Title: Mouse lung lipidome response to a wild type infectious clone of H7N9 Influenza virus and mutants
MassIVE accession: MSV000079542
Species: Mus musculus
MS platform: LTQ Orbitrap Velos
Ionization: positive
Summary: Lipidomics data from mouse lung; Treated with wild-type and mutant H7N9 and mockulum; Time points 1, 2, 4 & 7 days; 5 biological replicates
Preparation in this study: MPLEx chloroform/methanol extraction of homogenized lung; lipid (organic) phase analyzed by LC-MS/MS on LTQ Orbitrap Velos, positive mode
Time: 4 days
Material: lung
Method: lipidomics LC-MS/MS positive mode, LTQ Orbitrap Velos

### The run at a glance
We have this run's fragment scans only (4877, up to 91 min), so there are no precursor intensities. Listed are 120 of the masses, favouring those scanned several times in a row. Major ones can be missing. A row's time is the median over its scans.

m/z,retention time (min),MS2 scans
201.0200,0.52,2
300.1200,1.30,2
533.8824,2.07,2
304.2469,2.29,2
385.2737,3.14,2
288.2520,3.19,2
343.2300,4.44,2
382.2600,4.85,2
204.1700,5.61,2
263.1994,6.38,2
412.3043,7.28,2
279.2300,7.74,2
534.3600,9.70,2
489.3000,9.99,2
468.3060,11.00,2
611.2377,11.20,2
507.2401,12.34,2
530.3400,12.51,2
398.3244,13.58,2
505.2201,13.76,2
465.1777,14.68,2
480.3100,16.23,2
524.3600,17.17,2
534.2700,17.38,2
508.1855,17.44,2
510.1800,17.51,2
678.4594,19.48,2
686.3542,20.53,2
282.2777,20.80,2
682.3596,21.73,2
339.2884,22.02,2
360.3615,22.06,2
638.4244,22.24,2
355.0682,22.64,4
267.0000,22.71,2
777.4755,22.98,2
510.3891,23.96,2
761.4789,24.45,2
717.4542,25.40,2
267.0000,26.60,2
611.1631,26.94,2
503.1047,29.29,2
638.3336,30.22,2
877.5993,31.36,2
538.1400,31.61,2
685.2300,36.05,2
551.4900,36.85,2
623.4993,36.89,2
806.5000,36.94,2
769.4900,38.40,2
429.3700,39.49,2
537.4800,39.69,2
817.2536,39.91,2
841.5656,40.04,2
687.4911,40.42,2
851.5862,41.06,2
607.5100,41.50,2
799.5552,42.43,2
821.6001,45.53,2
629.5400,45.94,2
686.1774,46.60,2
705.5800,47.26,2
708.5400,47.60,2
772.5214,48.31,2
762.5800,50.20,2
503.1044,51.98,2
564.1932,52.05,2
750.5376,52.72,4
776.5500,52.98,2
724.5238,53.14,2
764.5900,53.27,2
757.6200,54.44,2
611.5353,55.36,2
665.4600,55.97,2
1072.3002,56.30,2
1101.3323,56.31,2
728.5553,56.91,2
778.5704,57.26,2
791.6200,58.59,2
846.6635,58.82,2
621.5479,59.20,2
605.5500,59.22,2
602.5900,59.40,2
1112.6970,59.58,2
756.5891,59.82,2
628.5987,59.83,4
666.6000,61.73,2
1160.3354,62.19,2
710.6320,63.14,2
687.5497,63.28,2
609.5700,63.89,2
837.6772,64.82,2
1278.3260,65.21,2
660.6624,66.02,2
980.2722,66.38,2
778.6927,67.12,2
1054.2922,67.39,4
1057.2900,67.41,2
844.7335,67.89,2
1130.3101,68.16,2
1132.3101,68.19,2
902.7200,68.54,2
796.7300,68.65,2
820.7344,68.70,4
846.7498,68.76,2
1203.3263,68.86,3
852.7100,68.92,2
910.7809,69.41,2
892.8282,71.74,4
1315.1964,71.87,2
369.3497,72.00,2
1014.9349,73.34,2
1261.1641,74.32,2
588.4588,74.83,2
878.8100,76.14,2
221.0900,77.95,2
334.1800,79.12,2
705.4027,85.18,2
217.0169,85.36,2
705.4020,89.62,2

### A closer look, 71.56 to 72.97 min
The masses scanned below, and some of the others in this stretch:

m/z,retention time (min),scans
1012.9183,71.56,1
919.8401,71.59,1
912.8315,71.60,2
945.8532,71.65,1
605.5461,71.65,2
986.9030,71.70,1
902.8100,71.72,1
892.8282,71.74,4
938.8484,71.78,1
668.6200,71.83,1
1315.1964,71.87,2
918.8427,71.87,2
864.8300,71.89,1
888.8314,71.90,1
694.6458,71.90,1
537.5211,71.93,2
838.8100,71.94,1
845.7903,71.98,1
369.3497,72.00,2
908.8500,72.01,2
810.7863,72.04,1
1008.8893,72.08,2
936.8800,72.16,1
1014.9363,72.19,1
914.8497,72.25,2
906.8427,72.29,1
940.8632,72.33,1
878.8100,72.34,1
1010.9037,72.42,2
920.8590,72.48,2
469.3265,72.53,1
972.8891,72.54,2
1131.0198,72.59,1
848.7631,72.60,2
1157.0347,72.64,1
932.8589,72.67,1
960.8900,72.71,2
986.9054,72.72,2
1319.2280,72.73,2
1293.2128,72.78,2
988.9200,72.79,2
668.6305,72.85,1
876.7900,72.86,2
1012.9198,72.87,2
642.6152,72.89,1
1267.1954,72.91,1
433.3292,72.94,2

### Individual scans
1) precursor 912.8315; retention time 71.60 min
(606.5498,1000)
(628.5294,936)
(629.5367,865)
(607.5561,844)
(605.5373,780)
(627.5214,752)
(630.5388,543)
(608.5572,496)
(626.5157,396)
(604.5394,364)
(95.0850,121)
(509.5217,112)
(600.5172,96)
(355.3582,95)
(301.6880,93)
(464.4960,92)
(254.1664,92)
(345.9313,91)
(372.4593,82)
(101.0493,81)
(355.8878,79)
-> Tentative composition C59H110NO5+. A better scan would help confirm this. (p = 0.78).
Fragment ions: 629.5367 = C40H71NO4+•; 628.5294 = C40H70NO4+; 627.5214 = C40H69NO4+•; 608.5572 = C38H74NO4+; 605.5373 = C38H71NO4+•; 604.5394 = C39H72O4+•; 95.0850 = C7H11+

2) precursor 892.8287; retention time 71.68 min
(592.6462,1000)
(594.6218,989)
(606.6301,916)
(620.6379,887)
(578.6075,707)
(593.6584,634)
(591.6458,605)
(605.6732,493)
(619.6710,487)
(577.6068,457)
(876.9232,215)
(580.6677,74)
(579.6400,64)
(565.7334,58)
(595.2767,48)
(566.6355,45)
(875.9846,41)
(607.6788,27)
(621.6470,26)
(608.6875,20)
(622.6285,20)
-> Tentative composition C56H110NO6+.

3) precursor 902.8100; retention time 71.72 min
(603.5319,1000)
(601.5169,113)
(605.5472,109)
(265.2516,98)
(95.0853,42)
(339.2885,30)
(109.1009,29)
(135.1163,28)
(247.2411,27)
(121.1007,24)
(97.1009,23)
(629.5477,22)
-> triacylglycerol; TG 54:3; C57H104O6; [M+NH4]+. Sum composition; the individual chains are not resolved.
Fragment ions: 605.5472 = C39H73O4+; 603.5319 = C39H71O4+; 601.5169 = C39H69O4+; 265.2516 = C18H33O+; 95.0853 = C7H11+

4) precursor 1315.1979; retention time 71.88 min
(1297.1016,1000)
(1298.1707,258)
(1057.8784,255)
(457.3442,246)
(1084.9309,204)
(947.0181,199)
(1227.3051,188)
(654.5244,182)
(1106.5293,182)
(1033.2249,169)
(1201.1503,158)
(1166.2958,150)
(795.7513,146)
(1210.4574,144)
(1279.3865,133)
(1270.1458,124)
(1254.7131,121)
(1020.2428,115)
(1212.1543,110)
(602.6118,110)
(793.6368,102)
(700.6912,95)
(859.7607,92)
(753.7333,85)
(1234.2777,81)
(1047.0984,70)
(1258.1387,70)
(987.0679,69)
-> Tentative composition C90H156NO4+. This ion alone may not settle the call. Much of the strong signal is not assigned to this ion.

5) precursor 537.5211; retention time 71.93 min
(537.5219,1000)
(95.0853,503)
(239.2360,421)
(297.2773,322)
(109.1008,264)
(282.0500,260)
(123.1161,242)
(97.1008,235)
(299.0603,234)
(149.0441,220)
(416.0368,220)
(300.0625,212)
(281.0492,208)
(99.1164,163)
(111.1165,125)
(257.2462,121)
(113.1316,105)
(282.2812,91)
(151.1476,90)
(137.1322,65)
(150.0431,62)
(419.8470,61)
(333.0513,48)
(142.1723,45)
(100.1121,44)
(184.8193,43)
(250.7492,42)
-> Small ions: 151.1476 C11H19+, 137.1322 C10H17+, 123.1161 C9H15+, 113.1316 C8H17+, 111.1165 C8H15+, 109.1008 C8H13+, 100.1121 C6H14N+, 99.1164 C7H15+, 97.1008 C7H13+, 95.0853 C7H11+.

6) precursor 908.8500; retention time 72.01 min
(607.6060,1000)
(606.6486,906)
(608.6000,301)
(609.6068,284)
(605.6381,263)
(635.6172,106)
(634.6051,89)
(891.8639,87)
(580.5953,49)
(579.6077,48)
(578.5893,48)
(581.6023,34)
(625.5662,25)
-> Tentative composition C57H112NO6+. The selected precursor is its M+2 isotope peak.

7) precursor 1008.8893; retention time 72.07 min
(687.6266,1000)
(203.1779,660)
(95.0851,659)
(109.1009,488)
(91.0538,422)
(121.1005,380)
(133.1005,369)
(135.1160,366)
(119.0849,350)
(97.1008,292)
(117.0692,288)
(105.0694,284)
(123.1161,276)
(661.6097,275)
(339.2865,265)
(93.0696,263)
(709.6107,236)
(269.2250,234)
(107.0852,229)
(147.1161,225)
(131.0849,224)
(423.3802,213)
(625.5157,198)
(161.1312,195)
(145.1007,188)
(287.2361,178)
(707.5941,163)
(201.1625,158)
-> [M+NH4]+ of TG 62:6, C65H114O6 (rule-based lipid annotation). Only the total of carbons and double bonds is known.
Fragment ions: 709.6107 = C47H81O4+; 707.5941 = C47H79O4+; 687.6266 = C45H83O4+; 661.6097 = C43H81O4+; 625.5157 = C41H69O4+; 423.3802 = C27H51O3+; 287.2361 = C20H31O+; 269.2250 = C20H29+; 203.1779 = C15H23+; 201.1625 = C15H21+; 161.1312 = C12H17+; 147.1161 = C11H15+; 145.1007 = C11H13+; 135.1160 = C10H15+; 133.1005 = C10H13+; 131.0849 = C10H11+; 123.1161 = C9H15+; 121.1005 = C9H13+; 119.0849 = C9H11+; 117.0692 = C9H9+; 109.1009 = C8H13+; 107.0852 = C8H11+; 105.0694 = C8H9+; 97.1008 = C7H13+; 95.0851 = C7H11+; 93.0696 = C7H9+; 91.0538 = C7H7+

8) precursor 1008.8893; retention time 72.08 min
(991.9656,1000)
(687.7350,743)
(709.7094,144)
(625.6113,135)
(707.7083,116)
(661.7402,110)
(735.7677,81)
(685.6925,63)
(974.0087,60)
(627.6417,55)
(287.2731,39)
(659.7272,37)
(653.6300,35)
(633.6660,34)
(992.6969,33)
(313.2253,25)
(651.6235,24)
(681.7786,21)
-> Tentative composition C65H118NO6+.

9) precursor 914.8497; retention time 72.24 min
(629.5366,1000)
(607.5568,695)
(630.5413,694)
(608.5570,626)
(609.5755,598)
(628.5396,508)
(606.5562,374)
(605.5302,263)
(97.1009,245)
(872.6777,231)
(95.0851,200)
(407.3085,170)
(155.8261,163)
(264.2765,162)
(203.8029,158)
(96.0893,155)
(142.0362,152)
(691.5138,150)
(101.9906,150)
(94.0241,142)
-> Tentative composition C59H112NO5+. A better scan would help confirm this. (p = 0.70).
Fragment ions: 630.5413 = C40H72NO4+; 629.5366 = C40H71NO4+•; 628.5396 = C41H72O4+•; 608.5570 = C38H74NO4+; 97.1009 = C7H13+; 95.0851 = C7H11+

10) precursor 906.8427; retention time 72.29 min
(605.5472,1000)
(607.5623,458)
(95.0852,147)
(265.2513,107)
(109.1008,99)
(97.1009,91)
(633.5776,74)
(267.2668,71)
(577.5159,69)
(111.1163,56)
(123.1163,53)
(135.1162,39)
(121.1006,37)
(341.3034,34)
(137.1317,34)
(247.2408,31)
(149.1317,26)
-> Level 3: TG 54:1 | C57H108O6 | [M+NH4]+. Only the total of carbons and double bonds is known.
Fragment ions: 633.5776 = C41H77O4+; 607.5623 = C39H75O4+; 605.5472 = C39H73O4+; 577.5159 = C37H69O4+; 267.2668 = C18H35O+; 265.2513 = C18H33O+; 123.1163 = C9H15+; 111.1163 = C8H15+; 109.1008 = C8H13+; 97.1009 = C7H13+; 95.0852 = C7H11+

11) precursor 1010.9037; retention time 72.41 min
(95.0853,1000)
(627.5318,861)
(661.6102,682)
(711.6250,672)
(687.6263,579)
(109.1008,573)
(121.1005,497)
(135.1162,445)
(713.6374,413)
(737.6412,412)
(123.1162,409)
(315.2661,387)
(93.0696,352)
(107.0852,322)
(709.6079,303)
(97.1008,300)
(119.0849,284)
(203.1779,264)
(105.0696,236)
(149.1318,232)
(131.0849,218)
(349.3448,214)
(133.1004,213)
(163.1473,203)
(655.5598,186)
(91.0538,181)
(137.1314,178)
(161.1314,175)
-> Level 3: TG 62:5 | C65H116O6 | [M+NH4]+. Only the total of carbons and double bonds is known.
Fragment ions: 737.6412 = C49H85O4+; 711.6250 = C47H83O4+; 709.6079 = C47H81O4+; 687.6263 = C45H83O4+; 661.6102 = C43H81O4+; 627.5318 = C41H71O4+; 349.3448 = C24H45O+; 315.2661 = C22H35O+; 203.1779 = C15H23+; 163.1473 = C12H19+; 161.1314 = C12H17+; 149.1318 = C11H17+; 137.1314 = C10H17+; 135.1162 = C10H15+; 133.1004 = C10H13+; 131.0849 = C10H11+; 123.1162 = C9H15+; 121.1005 = C9H13+; 119.0849 = C9H11+; 109.1008 = C8H13+; 107.0852 = C8H11+; 105.0696 = C8H9+; 97.1008 = C7H13+; 95.0853 = C7H11+; 93.0696 = C7H9+; 91.0538 = C7H7+

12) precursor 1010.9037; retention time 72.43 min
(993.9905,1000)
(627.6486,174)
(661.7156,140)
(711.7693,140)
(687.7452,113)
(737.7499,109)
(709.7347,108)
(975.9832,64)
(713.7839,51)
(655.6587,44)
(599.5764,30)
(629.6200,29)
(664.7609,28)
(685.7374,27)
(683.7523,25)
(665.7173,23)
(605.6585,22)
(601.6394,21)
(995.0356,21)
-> Tentative composition C65H120NO6+. Much of the strong signal is not assigned to this ion.

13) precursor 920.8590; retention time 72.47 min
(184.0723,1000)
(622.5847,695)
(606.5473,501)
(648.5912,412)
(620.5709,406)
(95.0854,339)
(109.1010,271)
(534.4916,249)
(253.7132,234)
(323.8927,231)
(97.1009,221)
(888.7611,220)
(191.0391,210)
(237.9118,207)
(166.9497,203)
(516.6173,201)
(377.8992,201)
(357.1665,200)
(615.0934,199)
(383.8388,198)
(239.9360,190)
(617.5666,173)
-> Small ions: 109.1010 C8H13+, 97.1009 C7H13+, 95.0854 C7H11+.

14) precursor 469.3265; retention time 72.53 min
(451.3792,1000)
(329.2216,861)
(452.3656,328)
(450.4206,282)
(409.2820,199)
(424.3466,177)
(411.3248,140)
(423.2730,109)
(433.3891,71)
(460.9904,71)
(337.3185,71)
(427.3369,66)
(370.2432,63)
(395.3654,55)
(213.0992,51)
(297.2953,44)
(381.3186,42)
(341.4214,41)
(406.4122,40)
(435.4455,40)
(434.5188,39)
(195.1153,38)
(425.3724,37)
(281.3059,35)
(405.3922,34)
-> Tentative composition C28H46NaO4+. This ion alone may not settle the call.

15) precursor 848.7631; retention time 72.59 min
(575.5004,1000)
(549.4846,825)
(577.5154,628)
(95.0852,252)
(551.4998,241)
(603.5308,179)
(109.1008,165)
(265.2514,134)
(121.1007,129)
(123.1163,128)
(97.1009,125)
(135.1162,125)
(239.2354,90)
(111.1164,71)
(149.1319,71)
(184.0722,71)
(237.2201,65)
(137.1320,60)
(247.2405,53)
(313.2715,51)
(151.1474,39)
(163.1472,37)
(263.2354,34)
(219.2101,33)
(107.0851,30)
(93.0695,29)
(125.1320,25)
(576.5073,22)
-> triacylglycerol; TG 50:2; C53H98O6; [M+NH4]+.
Fragment ions: 603.5308 = C39H71O4+; 577.5154 = C37H69O4+; 575.5004 = C37H67O4+; 551.4998 = C35H67O4+; 549.4846 = C35H65O4+; 313.2715 = C19H37O3+; 265.2514 = C18H33O+; 247.2405 = C18H31+; 239.2354 = C16H31O+; 237.2201 = C16H29O+; 149.1319 = C11H17+; 137.1320 = C10H17+; 135.1162 = C10H15+; 123.1163 = C9H15+; 121.1007 = C9H13+; 111.1164 = C8H15+; 109.1008 = C8H13+; 97.1009 = C7H13+; 95.0852 = C7H11+

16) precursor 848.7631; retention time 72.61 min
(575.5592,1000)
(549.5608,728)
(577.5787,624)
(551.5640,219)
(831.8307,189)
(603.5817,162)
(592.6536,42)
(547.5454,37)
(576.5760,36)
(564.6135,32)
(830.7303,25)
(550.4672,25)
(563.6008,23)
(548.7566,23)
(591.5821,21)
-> Composition C53H102NO6+; not identified further. (p = 0.98) Class: Glycerolipids. A better scan would help confirm this.

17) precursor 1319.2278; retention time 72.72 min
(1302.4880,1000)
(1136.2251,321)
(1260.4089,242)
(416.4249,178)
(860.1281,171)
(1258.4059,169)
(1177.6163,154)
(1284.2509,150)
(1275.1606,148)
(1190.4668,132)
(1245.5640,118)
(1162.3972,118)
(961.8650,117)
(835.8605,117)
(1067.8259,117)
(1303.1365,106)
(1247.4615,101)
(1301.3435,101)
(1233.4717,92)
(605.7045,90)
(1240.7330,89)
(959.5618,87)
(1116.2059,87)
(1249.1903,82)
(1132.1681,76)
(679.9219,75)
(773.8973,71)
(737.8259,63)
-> Tentative composition C90H160NO4+. This ion alone may not settle the call.

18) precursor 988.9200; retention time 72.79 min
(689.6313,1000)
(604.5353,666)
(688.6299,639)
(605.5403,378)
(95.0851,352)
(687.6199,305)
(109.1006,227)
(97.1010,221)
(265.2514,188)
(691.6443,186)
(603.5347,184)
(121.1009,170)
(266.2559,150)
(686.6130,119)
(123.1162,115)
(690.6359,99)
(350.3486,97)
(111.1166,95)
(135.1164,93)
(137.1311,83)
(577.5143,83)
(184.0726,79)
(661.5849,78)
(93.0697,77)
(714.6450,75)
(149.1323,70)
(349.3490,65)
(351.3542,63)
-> Tentative composition C63H122NO6+. A better scan would help confirm this. (p = 0.75).
Fragment ions: 689.6313 = C44H83NO4+•; 603.5347 = C39H71O4+; 577.5143 = C37H69O4+; 265.2514 = C18H33O+; 149.1323 = C11H17+; 137.1311 = C10H17+; 135.1164 = C10H15+; 123.1162 = C9H15+; 121.1009 = C9H13+; 111.1166 = C8H15+; 109.1006 = C8H13+; 97.1010 = C7H13+; 95.0851 = C7H11+; 93.0697 = C7H9+

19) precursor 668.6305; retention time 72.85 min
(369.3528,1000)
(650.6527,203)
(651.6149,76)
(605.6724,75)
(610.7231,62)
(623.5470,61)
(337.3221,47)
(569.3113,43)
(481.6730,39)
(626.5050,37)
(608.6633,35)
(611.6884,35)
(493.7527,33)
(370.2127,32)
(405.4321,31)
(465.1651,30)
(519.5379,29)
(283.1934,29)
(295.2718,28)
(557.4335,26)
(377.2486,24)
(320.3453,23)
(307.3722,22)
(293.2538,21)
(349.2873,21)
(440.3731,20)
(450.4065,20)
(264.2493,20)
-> Fragments are those of a cholesteryl ester. Mass fits CE 18:1, C45H78O2, as [M+NH4]+. The chain is known only by its carbons and double bonds.

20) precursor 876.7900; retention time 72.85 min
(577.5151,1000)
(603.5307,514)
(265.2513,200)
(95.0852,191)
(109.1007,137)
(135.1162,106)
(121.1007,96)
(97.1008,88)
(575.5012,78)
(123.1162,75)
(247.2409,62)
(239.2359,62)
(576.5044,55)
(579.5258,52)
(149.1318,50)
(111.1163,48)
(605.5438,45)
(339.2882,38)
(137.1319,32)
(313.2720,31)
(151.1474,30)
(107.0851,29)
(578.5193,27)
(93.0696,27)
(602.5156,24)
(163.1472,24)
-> Small ions: 149.1318 C11H17+, 135.1162 C10H15+, 123.1162 C9H15+, 121.1007 C9H13+, 109.1007 C8H13+, 97.1008 C7H13+, 95.0852 C7H11+.

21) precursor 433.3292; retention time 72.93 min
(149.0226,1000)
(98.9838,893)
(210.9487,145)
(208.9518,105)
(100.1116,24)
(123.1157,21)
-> Tentative composition C27H45O4+. Much of the strong signal is not assigned to this ion.

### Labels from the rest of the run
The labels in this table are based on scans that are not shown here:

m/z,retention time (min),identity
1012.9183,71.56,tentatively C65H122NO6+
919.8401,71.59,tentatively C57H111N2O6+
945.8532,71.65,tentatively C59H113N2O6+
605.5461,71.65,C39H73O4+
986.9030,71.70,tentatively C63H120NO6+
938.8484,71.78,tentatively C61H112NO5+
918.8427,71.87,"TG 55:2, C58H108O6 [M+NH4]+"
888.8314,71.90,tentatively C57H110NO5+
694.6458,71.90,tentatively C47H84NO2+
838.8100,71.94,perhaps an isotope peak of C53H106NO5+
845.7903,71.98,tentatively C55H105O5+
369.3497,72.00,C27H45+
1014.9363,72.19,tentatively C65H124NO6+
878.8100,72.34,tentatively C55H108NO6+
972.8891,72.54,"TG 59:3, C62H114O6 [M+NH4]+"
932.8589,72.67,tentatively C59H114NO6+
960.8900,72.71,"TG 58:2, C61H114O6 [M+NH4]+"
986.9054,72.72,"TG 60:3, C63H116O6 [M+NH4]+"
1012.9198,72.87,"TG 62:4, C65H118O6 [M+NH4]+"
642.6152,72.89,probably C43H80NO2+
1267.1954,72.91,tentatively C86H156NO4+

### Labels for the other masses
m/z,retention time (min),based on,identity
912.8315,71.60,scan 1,tentatively C59H110NO5+
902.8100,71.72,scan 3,"TG 54:3, C57H104O6 [M+NH4]+"
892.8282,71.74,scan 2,tentatively C56H110NO6+
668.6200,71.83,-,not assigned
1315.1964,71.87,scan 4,tentatively C90H156NO4+ (the spectrum may be mixed)
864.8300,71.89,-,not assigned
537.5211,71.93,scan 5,not assigned
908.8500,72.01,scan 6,perhaps an isotope peak of C57H112NO6+
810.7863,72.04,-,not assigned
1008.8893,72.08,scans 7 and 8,"TG 62:6, C65H114O6 [M+NH4]+"
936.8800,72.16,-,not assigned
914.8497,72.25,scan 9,tentatively C59H112NO5+
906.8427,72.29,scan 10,"TG 54:1, C57H108O6 [M+NH4]+"
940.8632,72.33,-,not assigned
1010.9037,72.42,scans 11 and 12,"TG 62:5, C65H116O6 [M+NH4]+"
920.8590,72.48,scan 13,not assigned
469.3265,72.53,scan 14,tentatively C28H46NaO4+
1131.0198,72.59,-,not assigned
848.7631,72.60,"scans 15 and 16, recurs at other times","TG 50:2, C53H98O6 [M+NH4]+ (perhaps background, or a peak's tail)"
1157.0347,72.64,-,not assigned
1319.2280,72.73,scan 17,tentatively C90H160NO4+
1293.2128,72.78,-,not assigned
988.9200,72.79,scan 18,tentatively C63H122NO6+
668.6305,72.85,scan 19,"CE 18:1, C45H78O2 [M+NH4]+"
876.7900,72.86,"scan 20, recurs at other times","not assigned (perhaps background, or a peak's tail)"
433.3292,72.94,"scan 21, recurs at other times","tentatively C27H45O4+ (the spectrum may be mixed) (perhaps background, or a peak's tail)"